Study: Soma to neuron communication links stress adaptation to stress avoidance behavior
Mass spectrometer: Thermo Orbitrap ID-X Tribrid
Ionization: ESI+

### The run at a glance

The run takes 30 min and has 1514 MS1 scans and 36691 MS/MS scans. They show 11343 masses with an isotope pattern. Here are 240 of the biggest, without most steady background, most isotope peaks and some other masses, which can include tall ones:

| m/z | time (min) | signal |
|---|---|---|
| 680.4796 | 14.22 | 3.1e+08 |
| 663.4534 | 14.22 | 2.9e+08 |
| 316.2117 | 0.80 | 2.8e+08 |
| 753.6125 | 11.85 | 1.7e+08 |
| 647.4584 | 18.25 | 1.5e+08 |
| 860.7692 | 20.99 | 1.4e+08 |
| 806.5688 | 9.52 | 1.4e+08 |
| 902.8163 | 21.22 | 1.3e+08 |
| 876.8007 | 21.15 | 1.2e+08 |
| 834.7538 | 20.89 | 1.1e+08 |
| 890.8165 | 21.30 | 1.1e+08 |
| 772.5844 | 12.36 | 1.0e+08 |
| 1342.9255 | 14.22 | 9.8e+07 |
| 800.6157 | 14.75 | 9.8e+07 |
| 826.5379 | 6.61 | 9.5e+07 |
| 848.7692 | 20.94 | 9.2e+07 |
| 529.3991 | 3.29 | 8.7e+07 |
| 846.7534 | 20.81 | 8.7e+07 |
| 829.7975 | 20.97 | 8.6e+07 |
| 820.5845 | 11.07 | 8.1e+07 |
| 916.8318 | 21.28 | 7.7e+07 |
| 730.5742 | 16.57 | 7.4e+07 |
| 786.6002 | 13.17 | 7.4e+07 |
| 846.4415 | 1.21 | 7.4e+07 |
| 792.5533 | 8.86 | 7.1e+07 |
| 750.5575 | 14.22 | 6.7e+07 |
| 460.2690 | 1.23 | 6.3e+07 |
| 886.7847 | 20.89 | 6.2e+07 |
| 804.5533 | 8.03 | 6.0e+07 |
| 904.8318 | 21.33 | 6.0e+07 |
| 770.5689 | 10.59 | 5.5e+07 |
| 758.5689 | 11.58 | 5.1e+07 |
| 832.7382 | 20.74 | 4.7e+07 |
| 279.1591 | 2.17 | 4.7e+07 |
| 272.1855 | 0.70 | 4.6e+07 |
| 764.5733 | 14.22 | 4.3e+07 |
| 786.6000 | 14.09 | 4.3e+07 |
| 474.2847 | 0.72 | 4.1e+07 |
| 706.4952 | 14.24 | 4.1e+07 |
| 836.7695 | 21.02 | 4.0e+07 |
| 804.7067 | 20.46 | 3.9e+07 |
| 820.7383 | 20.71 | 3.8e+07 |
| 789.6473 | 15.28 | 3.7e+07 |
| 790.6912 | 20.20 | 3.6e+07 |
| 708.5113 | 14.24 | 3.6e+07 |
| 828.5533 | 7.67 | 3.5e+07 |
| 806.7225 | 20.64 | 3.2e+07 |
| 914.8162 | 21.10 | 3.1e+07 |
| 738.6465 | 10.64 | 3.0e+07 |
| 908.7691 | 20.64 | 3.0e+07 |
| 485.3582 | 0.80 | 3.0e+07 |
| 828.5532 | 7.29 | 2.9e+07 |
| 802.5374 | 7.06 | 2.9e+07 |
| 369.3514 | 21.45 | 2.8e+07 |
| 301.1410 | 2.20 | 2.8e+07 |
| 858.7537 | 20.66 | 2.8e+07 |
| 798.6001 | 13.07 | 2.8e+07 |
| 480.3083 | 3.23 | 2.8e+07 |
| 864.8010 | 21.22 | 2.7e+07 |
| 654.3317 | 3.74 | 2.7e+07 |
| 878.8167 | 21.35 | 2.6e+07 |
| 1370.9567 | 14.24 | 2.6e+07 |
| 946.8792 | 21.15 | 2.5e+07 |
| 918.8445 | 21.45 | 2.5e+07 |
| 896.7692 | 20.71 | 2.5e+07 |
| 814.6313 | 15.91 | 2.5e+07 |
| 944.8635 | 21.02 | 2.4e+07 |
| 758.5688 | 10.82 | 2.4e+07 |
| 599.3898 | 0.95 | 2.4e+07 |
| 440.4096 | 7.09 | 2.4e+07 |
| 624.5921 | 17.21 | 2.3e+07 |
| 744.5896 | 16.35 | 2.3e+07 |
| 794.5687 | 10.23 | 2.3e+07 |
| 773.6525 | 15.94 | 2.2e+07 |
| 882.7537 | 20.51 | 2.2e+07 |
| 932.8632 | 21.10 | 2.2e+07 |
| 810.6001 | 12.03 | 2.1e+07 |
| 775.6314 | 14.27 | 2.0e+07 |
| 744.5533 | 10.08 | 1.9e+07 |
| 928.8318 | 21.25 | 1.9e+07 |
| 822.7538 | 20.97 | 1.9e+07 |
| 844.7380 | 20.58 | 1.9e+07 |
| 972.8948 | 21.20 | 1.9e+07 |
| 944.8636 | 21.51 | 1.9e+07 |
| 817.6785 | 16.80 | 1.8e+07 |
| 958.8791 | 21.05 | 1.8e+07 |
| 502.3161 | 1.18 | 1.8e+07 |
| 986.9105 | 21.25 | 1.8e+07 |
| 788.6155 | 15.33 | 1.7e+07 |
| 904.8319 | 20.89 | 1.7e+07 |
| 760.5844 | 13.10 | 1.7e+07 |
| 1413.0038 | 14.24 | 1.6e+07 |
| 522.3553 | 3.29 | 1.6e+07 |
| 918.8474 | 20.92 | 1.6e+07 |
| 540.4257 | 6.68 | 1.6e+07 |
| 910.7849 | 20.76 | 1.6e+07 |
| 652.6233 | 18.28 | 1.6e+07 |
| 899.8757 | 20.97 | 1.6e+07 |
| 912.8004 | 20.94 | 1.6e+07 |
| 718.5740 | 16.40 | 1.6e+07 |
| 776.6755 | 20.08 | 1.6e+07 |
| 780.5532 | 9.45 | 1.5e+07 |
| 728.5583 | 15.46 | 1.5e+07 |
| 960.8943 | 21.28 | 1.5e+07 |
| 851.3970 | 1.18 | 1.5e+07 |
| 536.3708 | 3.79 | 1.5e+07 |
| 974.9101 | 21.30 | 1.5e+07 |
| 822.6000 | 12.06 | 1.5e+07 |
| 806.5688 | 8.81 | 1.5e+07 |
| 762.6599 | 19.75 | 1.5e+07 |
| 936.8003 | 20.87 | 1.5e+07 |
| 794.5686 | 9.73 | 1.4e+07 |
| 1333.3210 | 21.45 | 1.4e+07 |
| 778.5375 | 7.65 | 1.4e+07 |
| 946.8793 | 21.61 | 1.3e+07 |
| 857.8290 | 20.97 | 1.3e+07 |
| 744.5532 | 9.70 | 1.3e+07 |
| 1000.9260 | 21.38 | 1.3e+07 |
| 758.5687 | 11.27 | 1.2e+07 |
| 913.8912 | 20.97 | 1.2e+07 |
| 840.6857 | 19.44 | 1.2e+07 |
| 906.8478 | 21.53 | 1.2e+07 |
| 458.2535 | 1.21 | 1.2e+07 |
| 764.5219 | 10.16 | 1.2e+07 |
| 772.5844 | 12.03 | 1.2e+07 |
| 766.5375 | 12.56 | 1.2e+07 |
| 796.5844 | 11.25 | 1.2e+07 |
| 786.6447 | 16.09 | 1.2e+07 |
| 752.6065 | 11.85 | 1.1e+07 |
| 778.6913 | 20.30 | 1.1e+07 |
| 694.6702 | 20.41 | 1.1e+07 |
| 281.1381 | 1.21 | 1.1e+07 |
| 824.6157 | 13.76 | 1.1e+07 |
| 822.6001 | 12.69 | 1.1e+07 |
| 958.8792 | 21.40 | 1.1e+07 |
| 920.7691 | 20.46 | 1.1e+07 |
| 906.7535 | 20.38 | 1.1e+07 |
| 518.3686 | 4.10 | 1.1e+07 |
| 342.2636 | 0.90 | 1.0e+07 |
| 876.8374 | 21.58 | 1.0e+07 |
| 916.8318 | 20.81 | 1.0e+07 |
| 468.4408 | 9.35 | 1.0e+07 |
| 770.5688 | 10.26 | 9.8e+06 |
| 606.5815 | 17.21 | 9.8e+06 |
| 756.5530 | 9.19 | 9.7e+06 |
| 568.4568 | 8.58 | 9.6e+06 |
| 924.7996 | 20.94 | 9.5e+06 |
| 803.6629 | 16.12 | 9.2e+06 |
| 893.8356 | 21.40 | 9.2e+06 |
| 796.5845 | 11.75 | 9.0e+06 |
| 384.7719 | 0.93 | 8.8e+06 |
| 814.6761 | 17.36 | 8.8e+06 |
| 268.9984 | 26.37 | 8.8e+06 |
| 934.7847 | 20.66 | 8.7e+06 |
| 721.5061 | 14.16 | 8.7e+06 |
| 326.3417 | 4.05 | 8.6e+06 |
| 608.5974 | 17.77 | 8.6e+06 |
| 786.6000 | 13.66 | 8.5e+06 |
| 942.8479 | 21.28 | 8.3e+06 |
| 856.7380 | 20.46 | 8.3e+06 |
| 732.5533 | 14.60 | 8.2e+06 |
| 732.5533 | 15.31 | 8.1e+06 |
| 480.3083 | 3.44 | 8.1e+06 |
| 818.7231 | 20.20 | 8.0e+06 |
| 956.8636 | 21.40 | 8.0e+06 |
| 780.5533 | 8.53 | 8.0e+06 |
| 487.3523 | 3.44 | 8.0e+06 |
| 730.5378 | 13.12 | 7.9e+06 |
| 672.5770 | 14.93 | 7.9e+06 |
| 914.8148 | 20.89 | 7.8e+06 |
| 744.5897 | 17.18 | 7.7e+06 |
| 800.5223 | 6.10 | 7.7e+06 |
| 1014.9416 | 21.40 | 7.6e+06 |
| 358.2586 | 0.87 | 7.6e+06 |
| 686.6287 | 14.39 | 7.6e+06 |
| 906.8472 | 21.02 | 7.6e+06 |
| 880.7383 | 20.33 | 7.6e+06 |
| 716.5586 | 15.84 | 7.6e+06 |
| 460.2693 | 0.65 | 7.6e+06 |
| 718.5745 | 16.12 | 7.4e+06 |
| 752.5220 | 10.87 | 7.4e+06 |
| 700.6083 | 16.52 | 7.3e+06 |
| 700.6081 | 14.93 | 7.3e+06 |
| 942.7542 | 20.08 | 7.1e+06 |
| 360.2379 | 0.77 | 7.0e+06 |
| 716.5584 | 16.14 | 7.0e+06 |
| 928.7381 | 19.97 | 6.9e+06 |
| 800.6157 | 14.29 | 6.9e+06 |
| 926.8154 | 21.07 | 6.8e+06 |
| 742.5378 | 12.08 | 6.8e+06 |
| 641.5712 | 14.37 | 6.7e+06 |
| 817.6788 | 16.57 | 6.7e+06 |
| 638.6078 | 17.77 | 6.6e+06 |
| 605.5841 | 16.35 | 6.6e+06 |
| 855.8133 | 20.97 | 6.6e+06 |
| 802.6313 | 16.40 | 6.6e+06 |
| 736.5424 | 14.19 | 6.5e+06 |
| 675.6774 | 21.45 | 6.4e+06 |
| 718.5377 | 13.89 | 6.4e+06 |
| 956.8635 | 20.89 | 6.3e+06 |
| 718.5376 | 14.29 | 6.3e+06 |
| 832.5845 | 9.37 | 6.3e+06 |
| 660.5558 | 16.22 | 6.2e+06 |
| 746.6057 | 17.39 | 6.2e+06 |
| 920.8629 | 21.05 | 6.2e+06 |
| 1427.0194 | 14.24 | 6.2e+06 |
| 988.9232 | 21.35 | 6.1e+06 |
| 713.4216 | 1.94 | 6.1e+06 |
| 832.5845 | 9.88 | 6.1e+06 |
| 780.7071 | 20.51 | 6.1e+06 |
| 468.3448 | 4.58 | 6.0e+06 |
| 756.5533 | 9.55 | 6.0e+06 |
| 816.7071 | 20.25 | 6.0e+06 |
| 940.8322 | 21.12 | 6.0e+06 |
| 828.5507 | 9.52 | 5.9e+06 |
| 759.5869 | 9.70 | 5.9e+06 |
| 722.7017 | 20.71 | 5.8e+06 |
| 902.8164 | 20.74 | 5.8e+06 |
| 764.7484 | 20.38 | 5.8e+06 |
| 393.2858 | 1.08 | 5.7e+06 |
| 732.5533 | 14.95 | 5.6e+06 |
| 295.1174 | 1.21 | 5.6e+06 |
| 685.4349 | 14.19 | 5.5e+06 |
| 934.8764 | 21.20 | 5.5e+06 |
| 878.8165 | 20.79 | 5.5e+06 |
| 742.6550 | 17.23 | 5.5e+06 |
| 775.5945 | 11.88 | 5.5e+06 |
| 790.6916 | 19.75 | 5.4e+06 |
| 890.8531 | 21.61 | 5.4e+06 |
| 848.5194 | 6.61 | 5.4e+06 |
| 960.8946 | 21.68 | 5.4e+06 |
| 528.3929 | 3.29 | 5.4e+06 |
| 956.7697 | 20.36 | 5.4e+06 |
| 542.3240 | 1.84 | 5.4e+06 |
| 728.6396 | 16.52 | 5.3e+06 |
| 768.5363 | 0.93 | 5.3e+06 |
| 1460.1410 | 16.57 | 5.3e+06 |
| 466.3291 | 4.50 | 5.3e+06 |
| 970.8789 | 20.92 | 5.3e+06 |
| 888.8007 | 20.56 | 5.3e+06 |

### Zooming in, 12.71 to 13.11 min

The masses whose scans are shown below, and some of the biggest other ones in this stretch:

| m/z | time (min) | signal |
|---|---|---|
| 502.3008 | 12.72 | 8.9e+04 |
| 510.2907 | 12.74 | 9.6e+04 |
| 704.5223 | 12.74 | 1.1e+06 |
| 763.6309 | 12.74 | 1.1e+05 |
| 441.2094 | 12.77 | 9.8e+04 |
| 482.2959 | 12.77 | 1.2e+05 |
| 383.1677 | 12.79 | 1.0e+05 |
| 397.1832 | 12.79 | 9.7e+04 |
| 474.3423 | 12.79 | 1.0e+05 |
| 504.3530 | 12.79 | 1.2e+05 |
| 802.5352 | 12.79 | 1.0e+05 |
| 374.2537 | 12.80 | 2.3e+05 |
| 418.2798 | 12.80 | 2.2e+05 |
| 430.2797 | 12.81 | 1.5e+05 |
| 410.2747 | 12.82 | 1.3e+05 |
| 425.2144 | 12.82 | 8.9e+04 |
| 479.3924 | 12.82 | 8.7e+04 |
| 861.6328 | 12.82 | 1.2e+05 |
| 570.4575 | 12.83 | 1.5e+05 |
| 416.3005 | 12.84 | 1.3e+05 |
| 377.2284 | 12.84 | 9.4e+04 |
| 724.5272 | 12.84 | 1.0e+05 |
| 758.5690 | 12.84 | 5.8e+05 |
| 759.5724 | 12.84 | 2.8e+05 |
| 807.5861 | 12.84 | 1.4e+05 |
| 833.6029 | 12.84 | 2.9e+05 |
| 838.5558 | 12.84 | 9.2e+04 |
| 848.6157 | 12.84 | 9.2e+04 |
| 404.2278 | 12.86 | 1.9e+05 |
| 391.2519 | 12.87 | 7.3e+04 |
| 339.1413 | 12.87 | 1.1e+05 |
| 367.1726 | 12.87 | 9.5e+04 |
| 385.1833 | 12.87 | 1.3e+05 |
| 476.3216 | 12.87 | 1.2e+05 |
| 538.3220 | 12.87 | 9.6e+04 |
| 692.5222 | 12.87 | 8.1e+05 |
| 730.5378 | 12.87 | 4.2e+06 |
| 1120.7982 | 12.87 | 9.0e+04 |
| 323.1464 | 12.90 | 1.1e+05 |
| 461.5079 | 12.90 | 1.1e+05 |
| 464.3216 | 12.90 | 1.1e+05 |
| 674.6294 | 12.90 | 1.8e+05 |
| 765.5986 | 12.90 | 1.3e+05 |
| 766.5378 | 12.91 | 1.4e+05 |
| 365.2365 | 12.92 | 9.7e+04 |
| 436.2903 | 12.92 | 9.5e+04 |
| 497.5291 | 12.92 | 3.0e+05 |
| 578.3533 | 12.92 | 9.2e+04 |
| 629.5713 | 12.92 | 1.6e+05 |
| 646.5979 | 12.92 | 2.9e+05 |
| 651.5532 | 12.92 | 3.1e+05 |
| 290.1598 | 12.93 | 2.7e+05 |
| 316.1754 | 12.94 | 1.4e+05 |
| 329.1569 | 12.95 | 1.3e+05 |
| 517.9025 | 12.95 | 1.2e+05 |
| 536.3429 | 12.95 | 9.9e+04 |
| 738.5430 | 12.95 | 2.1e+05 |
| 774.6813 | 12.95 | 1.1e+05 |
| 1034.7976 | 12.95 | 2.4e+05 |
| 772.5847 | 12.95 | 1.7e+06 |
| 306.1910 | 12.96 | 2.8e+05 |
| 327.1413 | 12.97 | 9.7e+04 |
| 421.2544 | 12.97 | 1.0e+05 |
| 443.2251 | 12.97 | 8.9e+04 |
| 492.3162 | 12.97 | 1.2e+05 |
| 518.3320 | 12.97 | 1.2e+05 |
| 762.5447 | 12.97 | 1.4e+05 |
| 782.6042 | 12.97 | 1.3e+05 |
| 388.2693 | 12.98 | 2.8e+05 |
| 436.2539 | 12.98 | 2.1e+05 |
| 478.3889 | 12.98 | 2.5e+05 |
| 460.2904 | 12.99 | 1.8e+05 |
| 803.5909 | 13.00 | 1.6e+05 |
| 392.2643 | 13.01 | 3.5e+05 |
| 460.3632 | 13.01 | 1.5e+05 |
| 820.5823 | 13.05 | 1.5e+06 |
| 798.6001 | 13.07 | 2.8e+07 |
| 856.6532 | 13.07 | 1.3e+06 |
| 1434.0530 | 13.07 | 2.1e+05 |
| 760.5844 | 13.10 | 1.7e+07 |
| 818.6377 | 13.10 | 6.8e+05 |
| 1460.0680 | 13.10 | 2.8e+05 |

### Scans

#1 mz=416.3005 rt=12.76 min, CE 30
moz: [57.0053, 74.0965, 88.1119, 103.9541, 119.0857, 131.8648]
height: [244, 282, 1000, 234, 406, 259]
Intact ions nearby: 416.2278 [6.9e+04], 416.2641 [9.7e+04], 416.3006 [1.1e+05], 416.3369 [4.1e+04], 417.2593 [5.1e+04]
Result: Tentative composition C22H42NO6+. The spectrum may be mixed.
Annotated peaks: 74.0965 = C4H12N+; 88.1119 = C5H14N+; 119.0857 = C9H11+

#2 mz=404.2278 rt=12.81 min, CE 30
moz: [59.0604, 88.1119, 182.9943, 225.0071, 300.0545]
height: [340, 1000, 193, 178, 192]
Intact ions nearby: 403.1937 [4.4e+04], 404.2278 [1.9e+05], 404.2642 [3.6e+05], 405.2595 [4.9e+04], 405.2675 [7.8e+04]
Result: Fragments with one fitting formula: 88.1119 C5H14N+, 59.0604 C2H7N2+. The spectrum may be mixed.

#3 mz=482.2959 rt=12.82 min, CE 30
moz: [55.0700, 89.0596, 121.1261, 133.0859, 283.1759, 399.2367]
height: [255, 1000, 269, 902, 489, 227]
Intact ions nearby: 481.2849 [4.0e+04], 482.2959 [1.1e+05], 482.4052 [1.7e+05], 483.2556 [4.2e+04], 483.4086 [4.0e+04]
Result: Composition C22H44NO10+; not identified further.
Annotated peaks: 89.0596 = C4H9O2+; 133.0859 = C6H13O3+; 399.2367 = C21H35O7+

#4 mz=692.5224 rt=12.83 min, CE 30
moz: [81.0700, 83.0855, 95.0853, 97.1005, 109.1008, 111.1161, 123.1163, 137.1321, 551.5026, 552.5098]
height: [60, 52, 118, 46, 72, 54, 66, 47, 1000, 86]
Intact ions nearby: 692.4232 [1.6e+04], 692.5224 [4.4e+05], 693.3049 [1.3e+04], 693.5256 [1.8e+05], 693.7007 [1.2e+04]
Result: PE 32:0, C37H74NO8P, [M+H]+; phosphatidylethanolamine by its class-specific fragments. Only the total of carbons and double bonds is known.
Annotated peaks: 81.0700 = C6H9+; 83.0855 = C6H11+; 95.0853 = C7H11+; 97.1005 = C7H13+; 109.1008 = C8H13+; 111.1161 = C8H15+; 123.1163 = C9H15+; 137.1321 = C10H17+; 551.5026 = C35H67O4+ (C2H8NO4P lost)

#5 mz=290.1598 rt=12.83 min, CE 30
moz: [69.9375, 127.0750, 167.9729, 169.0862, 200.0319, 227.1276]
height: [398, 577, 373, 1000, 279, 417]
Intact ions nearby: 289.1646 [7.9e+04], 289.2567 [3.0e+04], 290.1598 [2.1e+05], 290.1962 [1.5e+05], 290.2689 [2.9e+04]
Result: C13H24NO6+; most likely C13H20O6 as [M+NH4]+. No structure assigned.
Annotated peaks: 127.0750 = C7H11O2+ (C6H13NO4 lost); 169.0862 = C9H13O3+ (C4H11NO3 lost); 227.1276 = C12H19O4+ (CH5NO2 lost)

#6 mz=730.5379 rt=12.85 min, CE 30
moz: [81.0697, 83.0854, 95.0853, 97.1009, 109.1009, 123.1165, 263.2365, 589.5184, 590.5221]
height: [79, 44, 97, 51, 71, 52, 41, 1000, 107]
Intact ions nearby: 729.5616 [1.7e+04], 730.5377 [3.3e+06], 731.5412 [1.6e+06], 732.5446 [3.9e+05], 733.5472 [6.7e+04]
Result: Level 3: PE 35:2 | C40H76NO8P | [M+H]+. Sum composition; the individual chains are not resolved.
Annotated peaks: 81.0697 = C6H9+; 83.0854 = C6H11+; 95.0853 = C7H11+; 97.1009 = C7H13+; 109.1009 = C8H13+; 123.1165 = C9H15+; 263.2365 = C18H31O+; 589.5184 = C38H69O4+ (C2H8NO4P lost)

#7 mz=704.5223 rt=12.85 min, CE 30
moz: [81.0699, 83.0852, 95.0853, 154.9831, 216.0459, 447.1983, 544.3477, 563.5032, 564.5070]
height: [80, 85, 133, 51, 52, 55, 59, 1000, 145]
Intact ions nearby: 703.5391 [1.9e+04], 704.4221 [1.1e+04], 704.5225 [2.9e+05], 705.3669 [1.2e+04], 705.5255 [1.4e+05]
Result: phosphatidylethanolamine; PE 33:1; C38H74NO8P; [M+H]+.
Annotated peaks: 81.0699 = C6H9+; 83.0852 = C6H11+; 95.0853 = C7H11+; 563.5032 = C36H67O4+ (C2H8NO4P lost)

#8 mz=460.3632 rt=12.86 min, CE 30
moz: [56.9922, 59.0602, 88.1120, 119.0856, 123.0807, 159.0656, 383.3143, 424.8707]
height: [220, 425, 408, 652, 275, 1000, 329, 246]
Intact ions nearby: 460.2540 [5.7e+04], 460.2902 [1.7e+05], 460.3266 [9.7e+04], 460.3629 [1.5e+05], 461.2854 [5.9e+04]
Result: Composition C25H50NO6+; not identified further.
Annotated peaks: 119.0856 = C9H11+; 123.0807 = C8H11O+; 159.0656 = C7H11O4+; 383.3143 = C23H43O4+ (C2H7NO2 lost)

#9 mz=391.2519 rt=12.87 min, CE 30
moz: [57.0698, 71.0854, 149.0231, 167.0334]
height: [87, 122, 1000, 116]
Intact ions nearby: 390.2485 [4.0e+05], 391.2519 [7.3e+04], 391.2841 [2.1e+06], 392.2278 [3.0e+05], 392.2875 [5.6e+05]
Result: Fragments with one fitting formula: 71.0854 C5H11+, 57.0698 C4H9+. The spectrum may be mixed.

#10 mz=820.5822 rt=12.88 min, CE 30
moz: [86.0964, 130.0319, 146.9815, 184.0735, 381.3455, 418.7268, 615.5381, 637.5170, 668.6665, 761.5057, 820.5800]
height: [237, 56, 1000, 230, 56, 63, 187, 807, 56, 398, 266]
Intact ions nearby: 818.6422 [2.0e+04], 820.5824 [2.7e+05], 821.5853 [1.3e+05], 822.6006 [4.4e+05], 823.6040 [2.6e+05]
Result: Tentative composition C45H84NNaO8P+.
Annotated peaks: 86.0964 = C5H12N+; 146.9815 = C2H5NaO4P+; 615.5381 = C43H69NO+•; 761.5057 = C42H75NaO8P+ (C3H9N lost); 820.5800 = C45H84NNaO8P+ (precursor)

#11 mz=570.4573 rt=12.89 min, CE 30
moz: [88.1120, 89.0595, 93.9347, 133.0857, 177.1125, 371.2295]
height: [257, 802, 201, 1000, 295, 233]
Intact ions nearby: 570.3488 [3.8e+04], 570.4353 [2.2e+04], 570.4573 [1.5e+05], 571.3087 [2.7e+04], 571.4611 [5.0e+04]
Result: Composition C29H64NO9+; not identified further. Class: Organooxygen compounds.
Annotated peaks: 89.0595 = C4H9O2+; 133.0857 = C6H13O3+; 177.1125 = C8H17O4+

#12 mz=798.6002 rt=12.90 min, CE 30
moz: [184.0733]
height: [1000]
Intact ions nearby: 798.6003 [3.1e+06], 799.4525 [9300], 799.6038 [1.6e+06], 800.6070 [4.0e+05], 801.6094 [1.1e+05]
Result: Tentative composition C45H85NO8P+.
Annotated peaks: 184.0733 = C5H15NO4P+

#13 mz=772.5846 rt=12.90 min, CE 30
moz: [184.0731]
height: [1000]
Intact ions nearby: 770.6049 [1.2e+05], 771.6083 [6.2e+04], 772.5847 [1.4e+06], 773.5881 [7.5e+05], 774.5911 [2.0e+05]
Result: C43H83NO8P+; most likely C43H82NO8P as [M+H]+. No structure assigned. Class: Glycerophospholipids.
Annotated peaks: 184.0731 = C5H15NO4P+

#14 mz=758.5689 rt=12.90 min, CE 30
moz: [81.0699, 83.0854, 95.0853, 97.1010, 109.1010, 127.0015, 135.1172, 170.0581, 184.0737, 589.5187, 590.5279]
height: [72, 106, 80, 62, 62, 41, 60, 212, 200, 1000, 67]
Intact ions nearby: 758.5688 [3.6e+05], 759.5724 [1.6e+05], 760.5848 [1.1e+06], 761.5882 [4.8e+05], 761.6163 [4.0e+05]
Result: C42H81NO8P+; most likely C42H80NO8P as [M+H]+. No structure assigned. Class: Glycerophospholipids.
Annotated peaks: 81.0699 = C6H9+; 83.0854 = C6H11+; 95.0853 = C7H11+; 97.1010 = C7H13+; 109.1010 = C8H13+; 127.0015 = C5H3O4+; 135.1172 = C10H15+; 170.0581 = C4H13NO4P+; 184.0737 = C5H15NO4P+; 589.5187 = C38H69O4+ (C4H12NO4P lost)
Chance of each structure for C42H80NO8P [M+H]+: CCCCCCCC=CCCCCCCCC(=O)OCC(COP(=O)(O)OCCN(C)C)OC(=O)CCCCCCCC=CCCCCCCCC (in silico) 0.08; PE-NMe2(20:2(11Z,14Z)/15:0), CCCCCC=CCC=CCCCCCCCCCC(=O)OCC(COP(=O)(O)OCCN(C)C)OC(=O)CCCCCCCCCCCCCC 0.04; CCCCCCCC=CCCCCCCCC(=O)OC(COC(=O)CCCCCCCC=CCCCCCCCC)COP(=O)(O)OCCN(C)C (in silico) 0.03; not listed 0.85

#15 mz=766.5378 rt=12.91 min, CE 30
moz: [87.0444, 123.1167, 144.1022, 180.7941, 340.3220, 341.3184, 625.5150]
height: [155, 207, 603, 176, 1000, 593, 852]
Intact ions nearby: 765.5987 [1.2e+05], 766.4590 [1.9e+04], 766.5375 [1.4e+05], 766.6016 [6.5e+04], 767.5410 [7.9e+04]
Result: PE 38:5, C43H76NO8P, [M+H]+; phosphatidylethanolamine by its class-specific fragments. Sum composition; the individual chains are not resolved.
Annotated peaks: 87.0444 = C4H7O2+; 123.1167 = C9H15+; 144.1022 = C7H14NO2+

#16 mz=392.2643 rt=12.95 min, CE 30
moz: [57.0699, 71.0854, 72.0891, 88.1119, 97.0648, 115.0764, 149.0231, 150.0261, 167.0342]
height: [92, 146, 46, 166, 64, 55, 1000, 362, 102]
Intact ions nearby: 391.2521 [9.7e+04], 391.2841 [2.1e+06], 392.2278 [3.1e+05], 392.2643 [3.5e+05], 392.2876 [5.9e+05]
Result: Tentative composition C19H38NO7+. Another ion of the same compound would help confirm this. The spectrum may be mixed.
Annotated peaks: 57.0699 = C4H9+; 71.0854 = C5H11+; 88.1119 = C5H14N+; 97.0648 = C6H9O+; 149.0231 = C8H5O3+; 167.0342 = C8H7O4+

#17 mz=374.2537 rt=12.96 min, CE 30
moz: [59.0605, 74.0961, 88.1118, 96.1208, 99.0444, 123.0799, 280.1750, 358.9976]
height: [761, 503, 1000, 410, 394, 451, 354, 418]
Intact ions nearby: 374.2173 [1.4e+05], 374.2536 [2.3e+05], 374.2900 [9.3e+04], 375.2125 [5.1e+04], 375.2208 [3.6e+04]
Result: Tentative composition C19H36NO6+. A better scan would help confirm this. The spectrum may be mixed.
Annotated peaks: 74.0961 = C4H12N+; 88.1118 = C5H14N+; 99.0444 = C5H7O2+; 123.0799 = C8H11O+; 280.1750 = C12H26NO6+ (C7H10 lost)

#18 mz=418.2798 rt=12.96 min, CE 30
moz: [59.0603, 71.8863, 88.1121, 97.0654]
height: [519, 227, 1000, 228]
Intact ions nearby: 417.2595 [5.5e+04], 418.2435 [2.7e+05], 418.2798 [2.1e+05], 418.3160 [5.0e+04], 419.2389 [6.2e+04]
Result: Tentative composition C21H40NO7+. Another ion of the same compound would help confirm this. The spectrum may be mixed.
Annotated peaks: 88.1121 = C5H14N+; 97.0654 = C6H9O+

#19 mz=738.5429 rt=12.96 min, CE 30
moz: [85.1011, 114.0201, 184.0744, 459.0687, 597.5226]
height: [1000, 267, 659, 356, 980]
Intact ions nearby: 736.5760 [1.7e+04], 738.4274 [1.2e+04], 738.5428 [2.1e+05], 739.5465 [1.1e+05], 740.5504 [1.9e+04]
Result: Tentative composition C42H77NO7P+. Class: Glycerophospholipids.
Annotated peaks: 85.1011 = C6H13+; 597.5226 = C40H69O3+ (C2H8NO4P lost)

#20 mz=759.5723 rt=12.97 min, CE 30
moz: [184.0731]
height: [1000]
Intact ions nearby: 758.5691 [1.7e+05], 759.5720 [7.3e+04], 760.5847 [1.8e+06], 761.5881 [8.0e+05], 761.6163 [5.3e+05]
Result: Tentative composition C42H81NO8P+.

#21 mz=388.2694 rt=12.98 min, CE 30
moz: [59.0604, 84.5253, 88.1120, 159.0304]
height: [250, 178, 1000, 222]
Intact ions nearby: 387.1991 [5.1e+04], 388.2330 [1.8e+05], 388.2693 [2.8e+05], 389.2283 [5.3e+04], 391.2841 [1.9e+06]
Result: Tentative composition C20H38NO6+. Another ion of the same compound would help confirm this. The spectrum may be mixed.
Annotated peaks: 88.1120 = C5H14N+

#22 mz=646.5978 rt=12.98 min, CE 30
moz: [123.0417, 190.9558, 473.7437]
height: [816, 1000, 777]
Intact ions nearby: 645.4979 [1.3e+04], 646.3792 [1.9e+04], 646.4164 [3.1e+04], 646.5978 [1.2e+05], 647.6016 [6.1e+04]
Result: Tentative composition C38H80NO6+. Another ion of the same compound would help confirm this. Much of the strong signal is not assigned to this ion.

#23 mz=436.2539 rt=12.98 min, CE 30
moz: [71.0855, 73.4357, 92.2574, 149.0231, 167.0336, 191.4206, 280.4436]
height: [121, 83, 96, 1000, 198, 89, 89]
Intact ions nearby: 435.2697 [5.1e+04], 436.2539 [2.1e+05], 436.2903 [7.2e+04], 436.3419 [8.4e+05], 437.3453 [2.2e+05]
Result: Tentative composition C20H38NO9+. Another ion of the same compound would help confirm this. The spectrum may be mixed.
Annotated peaks: 71.0855 = C5H11+; 149.0231 = C8H5O3+; 167.0336 = C8H7O4+

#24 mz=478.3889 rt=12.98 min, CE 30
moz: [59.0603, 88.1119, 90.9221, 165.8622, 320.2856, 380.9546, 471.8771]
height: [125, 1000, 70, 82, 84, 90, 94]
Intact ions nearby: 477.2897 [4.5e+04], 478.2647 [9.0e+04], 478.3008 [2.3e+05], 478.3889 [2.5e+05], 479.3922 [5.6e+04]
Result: Tentative composition C29H52NO4+. Class: Steroids and steroid derivatives. A better scan would help confirm this. The spectrum may be mixed.
Annotated peaks: 88.1119 = C5H14N+

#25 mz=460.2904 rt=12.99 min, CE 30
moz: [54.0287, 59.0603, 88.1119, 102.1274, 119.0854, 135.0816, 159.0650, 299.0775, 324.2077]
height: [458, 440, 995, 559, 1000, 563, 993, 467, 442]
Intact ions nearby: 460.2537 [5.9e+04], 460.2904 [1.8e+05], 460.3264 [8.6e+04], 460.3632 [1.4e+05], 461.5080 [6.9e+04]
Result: Tentative composition C23H42NO8+. The call may need more than this one scan. The spectrum may be mixed.
Annotated peaks: 119.0854 = C9H11+; 159.0650 = C7H11O4+; 324.2077 = C22H28O2+•

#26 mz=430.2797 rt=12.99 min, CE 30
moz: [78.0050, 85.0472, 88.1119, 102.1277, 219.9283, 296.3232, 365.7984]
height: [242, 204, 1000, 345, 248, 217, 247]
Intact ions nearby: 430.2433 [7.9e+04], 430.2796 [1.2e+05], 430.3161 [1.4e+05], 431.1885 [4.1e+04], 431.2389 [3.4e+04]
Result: Fragments with one fitting formula: 102.1277 C6H16N+, 88.1119 C5H14N+. The spectrum may be mixed.

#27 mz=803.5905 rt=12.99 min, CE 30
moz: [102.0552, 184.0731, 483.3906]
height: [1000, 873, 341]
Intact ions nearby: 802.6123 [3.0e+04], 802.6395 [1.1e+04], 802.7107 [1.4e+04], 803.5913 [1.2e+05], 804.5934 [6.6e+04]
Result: Tentative composition C43H84N2O9P+.
Annotated peaks: 102.0552 = C4H8NO2+; 184.0731 = C5H15NO4P+; 483.3906 = C24H56N2O5P+

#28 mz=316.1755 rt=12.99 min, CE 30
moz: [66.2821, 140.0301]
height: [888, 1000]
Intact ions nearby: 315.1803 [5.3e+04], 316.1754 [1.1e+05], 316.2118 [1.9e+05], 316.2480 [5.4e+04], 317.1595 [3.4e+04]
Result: Tentative composition C15H26NO6+. A better scan would help confirm this. The spectrum may be mixed.

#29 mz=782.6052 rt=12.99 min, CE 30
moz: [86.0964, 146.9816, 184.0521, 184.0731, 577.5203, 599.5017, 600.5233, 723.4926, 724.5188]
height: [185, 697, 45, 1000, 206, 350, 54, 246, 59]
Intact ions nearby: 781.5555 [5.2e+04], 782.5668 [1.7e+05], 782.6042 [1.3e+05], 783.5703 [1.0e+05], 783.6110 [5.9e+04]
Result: Tentative composition C45H85NO7P+. A better scan would help confirm this. The spectrum may be mixed.
Annotated peaks: 86.0964 = C5H12N+; 184.0731 = C5H15NO4P+; 599.5017 = C39H67O4+

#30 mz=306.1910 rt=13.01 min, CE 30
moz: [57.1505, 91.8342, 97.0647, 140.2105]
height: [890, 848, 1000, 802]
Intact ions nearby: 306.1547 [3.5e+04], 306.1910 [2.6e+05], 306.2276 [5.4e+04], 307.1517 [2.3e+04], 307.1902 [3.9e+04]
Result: Tentative composition C14H28NO6+. Another ion of the same compound would help confirm this. Much of the strong signal is not assigned to this ion.

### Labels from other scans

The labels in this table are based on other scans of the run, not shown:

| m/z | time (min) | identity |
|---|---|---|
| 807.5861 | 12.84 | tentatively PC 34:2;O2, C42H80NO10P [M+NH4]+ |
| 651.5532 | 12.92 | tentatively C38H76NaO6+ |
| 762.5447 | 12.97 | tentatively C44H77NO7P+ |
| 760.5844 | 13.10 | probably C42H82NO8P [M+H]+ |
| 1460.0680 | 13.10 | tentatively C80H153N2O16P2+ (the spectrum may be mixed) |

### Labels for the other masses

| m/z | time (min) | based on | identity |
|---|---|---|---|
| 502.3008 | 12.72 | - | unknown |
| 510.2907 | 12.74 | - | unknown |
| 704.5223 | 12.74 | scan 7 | PE 33:1, C38H74NO8P [M+H]+ |
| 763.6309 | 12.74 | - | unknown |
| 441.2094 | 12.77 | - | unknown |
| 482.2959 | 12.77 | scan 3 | C22H44NO10+ |
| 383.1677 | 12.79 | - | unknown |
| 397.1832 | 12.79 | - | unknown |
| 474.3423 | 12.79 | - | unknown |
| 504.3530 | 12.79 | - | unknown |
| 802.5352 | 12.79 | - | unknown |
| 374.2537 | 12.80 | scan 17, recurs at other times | tentatively C19H36NO6+ (the spectrum may be mixed) (perhaps background, or a peak's tail) |
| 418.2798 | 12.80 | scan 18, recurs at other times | tentatively C21H40NO7+ (the spectrum may be mixed) (perhaps background, or a peak's tail) |
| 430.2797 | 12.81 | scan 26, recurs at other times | unknown (perhaps background, or a peak's tail) |
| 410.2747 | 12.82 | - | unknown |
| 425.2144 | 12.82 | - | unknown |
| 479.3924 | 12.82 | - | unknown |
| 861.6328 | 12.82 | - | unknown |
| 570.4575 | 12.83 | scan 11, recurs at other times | C29H64NO9+ (perhaps background, or a peak's tail) |
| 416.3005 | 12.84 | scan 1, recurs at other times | tentatively C22H42NO6+ (the spectrum may be mixed) (perhaps background, or a peak's tail) |
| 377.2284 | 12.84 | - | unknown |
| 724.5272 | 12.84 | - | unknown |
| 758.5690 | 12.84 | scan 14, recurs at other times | probably C42H80NO8P [M+H]+ (perhaps background, or a peak's tail) |
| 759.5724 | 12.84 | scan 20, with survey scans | probably an isotope peak of 758.5690 |
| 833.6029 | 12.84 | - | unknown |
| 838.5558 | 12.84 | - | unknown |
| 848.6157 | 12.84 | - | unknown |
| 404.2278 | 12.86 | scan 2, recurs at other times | unknown (perhaps background, or a peak's tail) |
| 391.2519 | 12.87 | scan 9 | unknown |
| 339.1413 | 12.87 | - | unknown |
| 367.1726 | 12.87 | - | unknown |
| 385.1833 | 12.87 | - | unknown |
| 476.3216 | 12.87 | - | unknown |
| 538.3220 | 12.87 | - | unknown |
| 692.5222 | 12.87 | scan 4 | PE 32:0, C37H74NO8P [M+H]+ |
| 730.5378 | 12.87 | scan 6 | PE 35:2, C40H76NO8P [M+H]+ |
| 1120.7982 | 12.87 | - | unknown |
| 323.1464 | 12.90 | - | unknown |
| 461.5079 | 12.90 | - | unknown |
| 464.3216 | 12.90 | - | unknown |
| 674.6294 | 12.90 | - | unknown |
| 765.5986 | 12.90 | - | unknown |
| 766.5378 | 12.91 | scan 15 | PE 38:5, C43H76NO8P [M+H]+ |
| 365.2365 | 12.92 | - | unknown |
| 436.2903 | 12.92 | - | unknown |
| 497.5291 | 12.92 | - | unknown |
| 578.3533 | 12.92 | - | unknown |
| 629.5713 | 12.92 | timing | probably [M+H]+ of the molecule that gives 651.5532 (tentatively C38H76O6) |
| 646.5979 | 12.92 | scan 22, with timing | probably [M+NH4]+ of the molecule that gives 651.5532 (tentatively C38H76O6) |
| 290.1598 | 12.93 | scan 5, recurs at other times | probably C13H20O6 [M+NH4]+ (perhaps background, or a peak's tail) |
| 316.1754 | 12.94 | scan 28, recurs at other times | tentatively C15H26NO6+ (the spectrum may be mixed) (perhaps background, or a peak's tail) |
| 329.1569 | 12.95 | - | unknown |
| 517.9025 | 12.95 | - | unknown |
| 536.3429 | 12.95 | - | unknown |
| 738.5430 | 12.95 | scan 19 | tentatively C42H77NO7P+ |
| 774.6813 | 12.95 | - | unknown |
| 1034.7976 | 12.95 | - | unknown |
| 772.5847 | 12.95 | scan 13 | probably C43H82NO8P [M+H]+ |
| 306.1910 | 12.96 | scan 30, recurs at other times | tentatively C14H28NO6+ (the spectrum may be mixed) (perhaps background, or a peak's tail) |
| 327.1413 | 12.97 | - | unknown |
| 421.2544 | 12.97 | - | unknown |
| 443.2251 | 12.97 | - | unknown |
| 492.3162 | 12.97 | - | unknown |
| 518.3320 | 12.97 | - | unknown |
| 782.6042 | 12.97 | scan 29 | tentatively C45H85NO7P+ (the spectrum may be mixed) |
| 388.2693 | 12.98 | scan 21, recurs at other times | tentatively C20H38NO6+ (the spectrum may be mixed) (perhaps background, or a peak's tail) |
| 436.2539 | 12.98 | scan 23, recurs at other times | tentatively C20H38NO9+ (the spectrum may be mixed) (perhaps background, or a peak's tail) |
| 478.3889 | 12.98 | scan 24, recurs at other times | tentatively C29H52NO4+ (the spectrum may be mixed) (perhaps background, or a peak's tail) |
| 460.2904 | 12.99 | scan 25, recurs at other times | tentatively C23H42NO8+ (the spectrum may be mixed) (perhaps background, or a peak's tail) |
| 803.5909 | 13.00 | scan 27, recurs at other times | tentatively C43H84N2O9P+ (perhaps background, or a peak's tail) |
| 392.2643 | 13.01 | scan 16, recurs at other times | tentatively C19H38NO7+ (the spectrum may be mixed) (perhaps background, or a peak's tail) |
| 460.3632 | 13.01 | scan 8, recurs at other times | C25H50NO6+ (perhaps background, or a peak's tail) |
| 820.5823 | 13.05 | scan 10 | tentatively C45H84NNaO8P+ |
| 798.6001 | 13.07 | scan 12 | tentatively C45H85NO8P+ |
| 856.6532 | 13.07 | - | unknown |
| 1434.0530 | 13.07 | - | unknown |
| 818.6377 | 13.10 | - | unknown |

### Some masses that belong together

- At 12.92 min, 3 masses probably come from one molecule, C38H76O6: 651.5532 [M+Na]+, 629.5713 [M+H]+ and 646.5979 [M+NH4]+.